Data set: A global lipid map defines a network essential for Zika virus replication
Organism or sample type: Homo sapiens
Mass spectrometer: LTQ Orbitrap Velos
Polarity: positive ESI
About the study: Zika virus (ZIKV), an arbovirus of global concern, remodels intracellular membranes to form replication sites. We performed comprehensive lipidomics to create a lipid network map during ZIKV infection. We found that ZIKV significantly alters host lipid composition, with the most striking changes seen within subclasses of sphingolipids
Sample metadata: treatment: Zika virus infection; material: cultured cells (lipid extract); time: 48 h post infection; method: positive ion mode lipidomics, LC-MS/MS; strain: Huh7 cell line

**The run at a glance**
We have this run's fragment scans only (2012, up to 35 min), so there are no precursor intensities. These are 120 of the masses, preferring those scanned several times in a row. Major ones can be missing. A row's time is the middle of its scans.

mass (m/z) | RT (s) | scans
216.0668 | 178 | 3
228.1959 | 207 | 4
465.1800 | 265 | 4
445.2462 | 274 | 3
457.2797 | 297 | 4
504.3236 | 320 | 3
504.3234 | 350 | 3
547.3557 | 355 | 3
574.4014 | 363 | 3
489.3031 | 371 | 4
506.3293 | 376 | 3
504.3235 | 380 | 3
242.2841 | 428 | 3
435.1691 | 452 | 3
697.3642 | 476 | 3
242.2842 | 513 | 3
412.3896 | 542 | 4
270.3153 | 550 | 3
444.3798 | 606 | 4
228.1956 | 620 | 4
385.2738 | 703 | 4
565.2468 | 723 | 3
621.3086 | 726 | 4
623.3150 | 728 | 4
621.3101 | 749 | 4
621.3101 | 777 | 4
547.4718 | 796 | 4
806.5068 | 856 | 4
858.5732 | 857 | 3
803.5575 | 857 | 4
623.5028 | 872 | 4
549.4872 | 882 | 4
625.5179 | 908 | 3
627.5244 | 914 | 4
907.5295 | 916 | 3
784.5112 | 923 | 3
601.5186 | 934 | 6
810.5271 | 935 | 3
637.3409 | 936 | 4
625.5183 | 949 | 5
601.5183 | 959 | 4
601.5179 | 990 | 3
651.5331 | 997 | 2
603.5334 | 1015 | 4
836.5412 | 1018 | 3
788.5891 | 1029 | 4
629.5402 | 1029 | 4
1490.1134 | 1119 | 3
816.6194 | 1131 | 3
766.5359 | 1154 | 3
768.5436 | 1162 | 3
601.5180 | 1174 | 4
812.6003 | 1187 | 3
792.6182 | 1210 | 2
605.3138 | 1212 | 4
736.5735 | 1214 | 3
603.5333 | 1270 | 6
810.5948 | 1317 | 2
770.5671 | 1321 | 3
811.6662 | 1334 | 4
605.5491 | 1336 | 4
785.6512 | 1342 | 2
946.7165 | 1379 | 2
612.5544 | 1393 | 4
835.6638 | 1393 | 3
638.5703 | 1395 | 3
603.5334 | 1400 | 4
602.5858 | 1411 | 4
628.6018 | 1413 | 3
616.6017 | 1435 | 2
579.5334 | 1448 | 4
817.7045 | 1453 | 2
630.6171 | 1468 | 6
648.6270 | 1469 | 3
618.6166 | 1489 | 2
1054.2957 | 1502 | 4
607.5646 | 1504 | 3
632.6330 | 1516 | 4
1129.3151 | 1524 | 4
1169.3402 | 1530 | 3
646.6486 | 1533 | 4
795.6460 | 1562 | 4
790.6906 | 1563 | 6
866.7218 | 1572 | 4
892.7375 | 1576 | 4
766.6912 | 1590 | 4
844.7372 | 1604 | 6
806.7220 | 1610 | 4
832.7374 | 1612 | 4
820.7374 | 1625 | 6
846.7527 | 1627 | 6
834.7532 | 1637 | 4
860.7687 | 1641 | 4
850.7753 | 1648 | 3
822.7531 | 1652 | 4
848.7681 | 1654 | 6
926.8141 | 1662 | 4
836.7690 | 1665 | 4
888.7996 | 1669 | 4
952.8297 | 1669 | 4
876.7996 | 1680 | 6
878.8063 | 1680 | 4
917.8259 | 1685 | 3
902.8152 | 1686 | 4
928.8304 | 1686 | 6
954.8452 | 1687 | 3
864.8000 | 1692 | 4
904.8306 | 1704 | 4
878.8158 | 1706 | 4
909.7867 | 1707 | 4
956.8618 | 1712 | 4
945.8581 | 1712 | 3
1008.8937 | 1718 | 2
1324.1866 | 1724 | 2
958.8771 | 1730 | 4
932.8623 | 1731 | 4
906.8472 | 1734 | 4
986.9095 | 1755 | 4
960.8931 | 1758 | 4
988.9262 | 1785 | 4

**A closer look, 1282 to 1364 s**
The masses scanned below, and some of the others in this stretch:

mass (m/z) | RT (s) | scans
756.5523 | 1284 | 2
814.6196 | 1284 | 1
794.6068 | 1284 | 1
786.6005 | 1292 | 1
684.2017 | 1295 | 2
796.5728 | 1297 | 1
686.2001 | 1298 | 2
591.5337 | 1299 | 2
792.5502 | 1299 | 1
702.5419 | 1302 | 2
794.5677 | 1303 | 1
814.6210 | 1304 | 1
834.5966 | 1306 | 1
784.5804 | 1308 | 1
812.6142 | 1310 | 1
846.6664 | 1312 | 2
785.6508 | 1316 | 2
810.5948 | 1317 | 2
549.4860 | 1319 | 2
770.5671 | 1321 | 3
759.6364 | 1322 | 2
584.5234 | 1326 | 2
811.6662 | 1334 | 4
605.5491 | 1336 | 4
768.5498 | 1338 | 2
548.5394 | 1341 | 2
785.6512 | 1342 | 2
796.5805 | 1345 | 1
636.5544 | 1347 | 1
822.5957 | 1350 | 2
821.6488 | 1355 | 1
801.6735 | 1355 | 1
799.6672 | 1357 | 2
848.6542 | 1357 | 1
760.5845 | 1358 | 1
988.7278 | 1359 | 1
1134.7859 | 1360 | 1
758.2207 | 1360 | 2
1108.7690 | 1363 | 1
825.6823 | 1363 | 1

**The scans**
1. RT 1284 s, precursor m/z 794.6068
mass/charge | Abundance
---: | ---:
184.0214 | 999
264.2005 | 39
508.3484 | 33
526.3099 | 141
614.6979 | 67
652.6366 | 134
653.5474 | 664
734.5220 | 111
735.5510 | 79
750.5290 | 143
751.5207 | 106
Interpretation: Tentative composition C46H85NO7P+. A better scan would help confirm this. Some main peaks are unassigned, so the spectrum may be mixed.

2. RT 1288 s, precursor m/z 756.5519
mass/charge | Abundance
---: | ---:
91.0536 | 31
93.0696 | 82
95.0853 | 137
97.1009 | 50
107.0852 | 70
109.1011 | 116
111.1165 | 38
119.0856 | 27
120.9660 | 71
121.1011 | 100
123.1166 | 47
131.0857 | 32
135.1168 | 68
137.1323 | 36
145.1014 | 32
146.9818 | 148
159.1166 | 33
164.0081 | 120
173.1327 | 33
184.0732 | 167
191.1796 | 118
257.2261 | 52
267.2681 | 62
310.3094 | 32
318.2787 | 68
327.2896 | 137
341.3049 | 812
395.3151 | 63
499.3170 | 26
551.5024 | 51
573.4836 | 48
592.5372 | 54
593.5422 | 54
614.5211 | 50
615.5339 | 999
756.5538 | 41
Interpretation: Ion formula C42H79NO8P+; adduct and structure open. Class: Glycerophospholipids.
Peak assignments:
  756.5538 = C42H79NO8P+ precursor
  615.5339 = C40H71O4+
  551.5024 = C35H67O4+
  395.3151 = C24H43O4+
  341.3049 = C21H41O3+
  327.2896 = C20H39O3+
  318.2787 = C21H36NO+
  267.2681 = C18H35O+
  257.2261 = C19H29+
  191.1796 = C14H23+
  184.0732 = C5H15NO4P+
  135.1168 = C10H15+
  123.1166 = C9H15+
  121.1011 = C9H13+
  109.1011 = C8H13+
  107.0852 = C8H11+
  97.1009 = C7H13+
  95.0853 = C7H11+
  93.0696 = C7H9+

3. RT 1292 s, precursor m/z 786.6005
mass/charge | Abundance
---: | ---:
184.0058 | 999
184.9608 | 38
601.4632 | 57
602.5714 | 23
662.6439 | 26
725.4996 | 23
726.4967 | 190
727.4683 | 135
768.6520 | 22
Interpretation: Tentative composition C44H85NO8P+.

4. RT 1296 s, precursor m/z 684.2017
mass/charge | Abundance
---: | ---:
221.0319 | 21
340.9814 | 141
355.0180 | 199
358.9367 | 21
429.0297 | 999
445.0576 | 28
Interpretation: Reads as siloxane background ion. A better scan would help confirm this.

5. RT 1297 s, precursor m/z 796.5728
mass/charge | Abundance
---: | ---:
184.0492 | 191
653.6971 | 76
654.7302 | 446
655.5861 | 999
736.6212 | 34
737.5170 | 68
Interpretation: Tentative composition C45H81NO8P+. The selected precursor is its M+2 isotope peak.

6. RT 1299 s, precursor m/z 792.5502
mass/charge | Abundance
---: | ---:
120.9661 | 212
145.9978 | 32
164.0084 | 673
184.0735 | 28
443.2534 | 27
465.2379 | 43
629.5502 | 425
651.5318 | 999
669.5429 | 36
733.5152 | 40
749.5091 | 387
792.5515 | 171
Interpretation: Ion C43H80NNaO8P+, likely [M+Na]+ of C43H80NO8P; structure open.
Peak assignments:
  792.5515 = C43H80NNaO8P+ precursor
  749.5091 = C41H75NaO8P+
  651.5318 = C41H72NaO4+
  465.2379 = C23H39NaO6P+
  164.0084 = C2H8NNaO4P+

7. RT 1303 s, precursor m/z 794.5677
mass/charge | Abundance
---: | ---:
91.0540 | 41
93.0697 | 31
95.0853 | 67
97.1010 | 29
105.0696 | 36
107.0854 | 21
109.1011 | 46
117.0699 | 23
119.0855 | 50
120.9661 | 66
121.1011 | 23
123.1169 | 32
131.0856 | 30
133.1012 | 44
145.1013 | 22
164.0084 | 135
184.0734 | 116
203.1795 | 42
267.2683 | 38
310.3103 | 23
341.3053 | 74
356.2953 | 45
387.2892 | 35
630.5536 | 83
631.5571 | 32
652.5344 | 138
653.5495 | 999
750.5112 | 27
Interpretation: Ion formula C45H81NO8P+; adduct and structure open. Class: Glycerophospholipids.
Peak assignments:
  653.5495 = C43H73O4+
  356.2953 = C24H38NO+
  341.3053 = C21H41O3+
  203.1795 = C15H23+
  184.0734 = C5H15NO4P+
  133.1012 = C10H13+
  119.0855 = C9H11+
  109.1011 = C8H13+
  95.0853 = C7H11+
  91.0540 = C7H7+

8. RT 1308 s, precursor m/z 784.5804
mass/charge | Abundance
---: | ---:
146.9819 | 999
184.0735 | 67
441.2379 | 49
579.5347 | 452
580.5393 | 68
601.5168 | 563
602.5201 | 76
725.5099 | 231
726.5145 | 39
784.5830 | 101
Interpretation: Tentative composition C42H84NNaO8P+.
Peak assignments:
  784.5830 = C42H84NNaO8P+ precursor
  725.5099 = C39H75NaO8P+
  441.2379 = C21H39NaO6P+
  146.9819 = C2H5NaO4P+

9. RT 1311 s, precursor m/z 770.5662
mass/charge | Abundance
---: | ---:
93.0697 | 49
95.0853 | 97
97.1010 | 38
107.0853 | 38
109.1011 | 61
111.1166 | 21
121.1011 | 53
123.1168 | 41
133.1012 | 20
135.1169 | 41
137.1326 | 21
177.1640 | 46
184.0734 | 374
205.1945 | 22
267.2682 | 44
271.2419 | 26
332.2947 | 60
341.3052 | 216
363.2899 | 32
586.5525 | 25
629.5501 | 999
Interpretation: Ion formula C43H81NO8P+; adduct and structure open. Class: Glycerophospholipids.
Peak assignments:
  629.5501 = C41H73O4+
  341.3052 = C21H41O3+
  332.2947 = C22H38NO+
  267.2682 = C18H35O+
  184.0734 = C5H15NO4P+
  177.1640 = C13H21+
  135.1169 = C10H15+
  123.1168 = C9H15+
  121.1011 = C9H13+
  109.1011 = C8H13+
  95.0853 = C7H11+
  93.0697 = C7H9+

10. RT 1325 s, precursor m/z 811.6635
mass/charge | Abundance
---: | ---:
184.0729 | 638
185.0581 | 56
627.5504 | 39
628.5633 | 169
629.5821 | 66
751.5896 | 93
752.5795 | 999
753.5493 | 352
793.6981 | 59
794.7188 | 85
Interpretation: SM 42:3;O2, C47H91N2O6P, [M+H]+; sphingomyelin by its class-specific fragments.
Peak assignments:
  185.0581 = C5H14O5P+
  184.0729 = C5H15NO4P+

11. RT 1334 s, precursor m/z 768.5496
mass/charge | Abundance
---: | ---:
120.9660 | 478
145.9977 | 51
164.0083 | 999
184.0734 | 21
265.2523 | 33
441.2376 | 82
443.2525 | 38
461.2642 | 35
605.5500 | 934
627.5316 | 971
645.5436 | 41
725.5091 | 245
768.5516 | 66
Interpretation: Lipid PE 36:1 (C41H80NO8P, [M+Na]+); chains and positions are not fixed.
Peak assignments:
  768.5516 = C41H80NNaO8P+ precursor
  725.5091 = C39H75NaO8P+
  645.5436 = C39H74NaO5+
  627.5316 = C39H72NaO4+
  441.2376 = C21H39NaO6P+
  164.0083 = C2H8NNaO4P+
  145.9977 = C2H6NNaO3P+

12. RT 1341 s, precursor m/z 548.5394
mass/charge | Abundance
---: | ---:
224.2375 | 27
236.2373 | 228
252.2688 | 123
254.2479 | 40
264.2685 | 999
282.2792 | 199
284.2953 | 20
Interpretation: Level 3: Cer 18:1;O2/18:0 | C36H71NO3 | [M+H-H2O]+.
Peak assignments:
  282.2792 = C18H36NO+
  264.2685 = C18H34N+
  252.2688 = C17H34N+
  236.2373 = C16H30N+

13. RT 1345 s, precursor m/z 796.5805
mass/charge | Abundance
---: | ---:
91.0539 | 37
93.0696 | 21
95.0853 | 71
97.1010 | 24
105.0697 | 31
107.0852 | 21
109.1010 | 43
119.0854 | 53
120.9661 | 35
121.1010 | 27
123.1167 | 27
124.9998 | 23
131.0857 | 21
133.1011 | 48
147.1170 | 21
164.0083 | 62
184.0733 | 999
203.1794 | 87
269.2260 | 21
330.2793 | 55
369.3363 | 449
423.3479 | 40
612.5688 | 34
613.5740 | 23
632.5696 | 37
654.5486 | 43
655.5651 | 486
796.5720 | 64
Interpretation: Ion formula C45H83NO8P+; adduct and structure open.
Peak assignments:
  655.5651 = C43H75O4+
  369.3363 = C23H45O3+
  330.2793 = C22H36NO+
  203.1794 = C15H23+
  184.0733 = C5H15NO4P+
  133.1011 = C10H13+
  119.0854 = C9H11+
  109.1010 = C8H13+
  95.0853 = C7H11+

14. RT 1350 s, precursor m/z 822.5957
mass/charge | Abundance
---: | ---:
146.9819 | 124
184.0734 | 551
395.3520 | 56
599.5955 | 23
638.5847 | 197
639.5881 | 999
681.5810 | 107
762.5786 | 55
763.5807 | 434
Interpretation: Ion formula C47H85NO8P+; adduct and structure open.
Peak assignments:
  762.5786 = C45H81NO6P+
  681.5810 = C45H77O4+
  395.3520 = C25H47O3+
  184.0734 = C5H15NO4P+

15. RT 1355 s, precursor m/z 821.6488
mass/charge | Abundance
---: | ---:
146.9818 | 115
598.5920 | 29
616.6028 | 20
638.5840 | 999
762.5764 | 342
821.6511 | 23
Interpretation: Ion C46H91N2NaO6P+, likely [M+Na]+ of C46H91N2O6P; structure open.
Peak assignments:
  821.6511 = C46H91N2NaO6P+ precursor
  762.5764 = C43H82NNaO6P+
  146.9818 = C2H5NaO4P+

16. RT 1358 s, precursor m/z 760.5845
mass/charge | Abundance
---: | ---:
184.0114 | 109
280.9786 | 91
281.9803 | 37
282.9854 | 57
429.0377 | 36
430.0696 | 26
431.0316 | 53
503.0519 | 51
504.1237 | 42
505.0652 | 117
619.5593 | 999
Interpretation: Ion formula C42H83NO8P+; adduct and structure open. Class: Glycerophospholipids.

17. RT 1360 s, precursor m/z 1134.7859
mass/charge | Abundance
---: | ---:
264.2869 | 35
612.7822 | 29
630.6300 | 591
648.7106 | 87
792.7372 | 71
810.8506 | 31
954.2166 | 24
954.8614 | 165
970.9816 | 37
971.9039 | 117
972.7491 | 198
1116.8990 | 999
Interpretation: Tentative composition C60H112NO18+. A better scan would help confirm this.

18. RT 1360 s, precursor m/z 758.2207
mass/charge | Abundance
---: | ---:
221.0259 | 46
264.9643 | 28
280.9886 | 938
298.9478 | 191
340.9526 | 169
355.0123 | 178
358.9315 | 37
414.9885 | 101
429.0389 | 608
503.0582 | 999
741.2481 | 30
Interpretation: Reads as siloxane background ion. A better scan would help confirm this.

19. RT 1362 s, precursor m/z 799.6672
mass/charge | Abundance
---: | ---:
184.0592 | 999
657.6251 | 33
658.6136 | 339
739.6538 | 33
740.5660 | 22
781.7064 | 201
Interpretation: Appears at about the same time as scan 15, and the two masses fit one molecule, C46H91N2O6P, as [M+Na]+ there and [M+H]+ here. So this ion is probably C46H92N2O6P+.

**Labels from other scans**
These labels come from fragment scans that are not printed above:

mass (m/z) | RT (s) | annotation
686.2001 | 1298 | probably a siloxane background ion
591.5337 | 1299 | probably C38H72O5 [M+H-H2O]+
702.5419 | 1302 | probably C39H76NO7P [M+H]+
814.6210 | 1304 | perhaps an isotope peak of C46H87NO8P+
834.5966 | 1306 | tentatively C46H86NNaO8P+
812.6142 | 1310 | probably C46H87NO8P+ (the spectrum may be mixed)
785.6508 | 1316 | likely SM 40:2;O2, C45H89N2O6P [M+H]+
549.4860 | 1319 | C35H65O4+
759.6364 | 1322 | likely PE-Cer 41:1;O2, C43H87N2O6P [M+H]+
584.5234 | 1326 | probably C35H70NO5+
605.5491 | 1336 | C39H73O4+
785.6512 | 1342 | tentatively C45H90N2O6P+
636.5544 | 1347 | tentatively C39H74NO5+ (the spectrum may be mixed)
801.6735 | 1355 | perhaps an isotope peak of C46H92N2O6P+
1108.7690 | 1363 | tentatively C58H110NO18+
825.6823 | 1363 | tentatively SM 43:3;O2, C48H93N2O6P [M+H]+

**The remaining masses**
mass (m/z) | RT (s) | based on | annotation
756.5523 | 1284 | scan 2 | C42H79NO8P+
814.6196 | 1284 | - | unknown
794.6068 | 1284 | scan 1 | tentatively C46H85NO7P+ (the spectrum may be mixed)
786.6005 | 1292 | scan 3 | tentatively C44H85NO8P+
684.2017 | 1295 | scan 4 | probably a siloxane background ion
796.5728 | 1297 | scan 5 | perhaps an isotope peak of C45H81NO8P+
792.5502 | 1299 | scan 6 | probably C43H80NO8P [M+Na]+
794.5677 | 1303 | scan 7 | C45H81NO8P+
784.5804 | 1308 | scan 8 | tentatively C42H84NNaO8P+
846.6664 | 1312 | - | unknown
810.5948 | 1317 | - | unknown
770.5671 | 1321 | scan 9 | C43H81NO8P+
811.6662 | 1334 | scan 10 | SM 42:3;O2, C47H91N2O6P [M+H]+
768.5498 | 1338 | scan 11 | PE 36:1, C41H80NO8P [M+Na]+
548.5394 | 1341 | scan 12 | Cer 18:1;O2/18:0, C36H71NO3 [M+H-H2O]+
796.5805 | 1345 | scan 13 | C45H83NO8P+
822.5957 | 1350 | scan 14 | C47H85NO8P+
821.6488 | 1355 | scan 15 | probably C46H91N2O6P [M+Na]+
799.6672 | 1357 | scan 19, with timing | probably [M+H]+ of the molecule that gives 821.6488 (C46H91N2O6P)
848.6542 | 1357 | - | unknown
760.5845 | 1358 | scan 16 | C42H83NO8P+
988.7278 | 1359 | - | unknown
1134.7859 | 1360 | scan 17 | tentatively C60H112NO18+
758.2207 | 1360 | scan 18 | probably a siloxane background ion

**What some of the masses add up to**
- At 1355 s, 2 masses probably come from one molecule, C46H91N2O6P: 821.6488 [M+Na]+ and 799.6672 [M+H]+.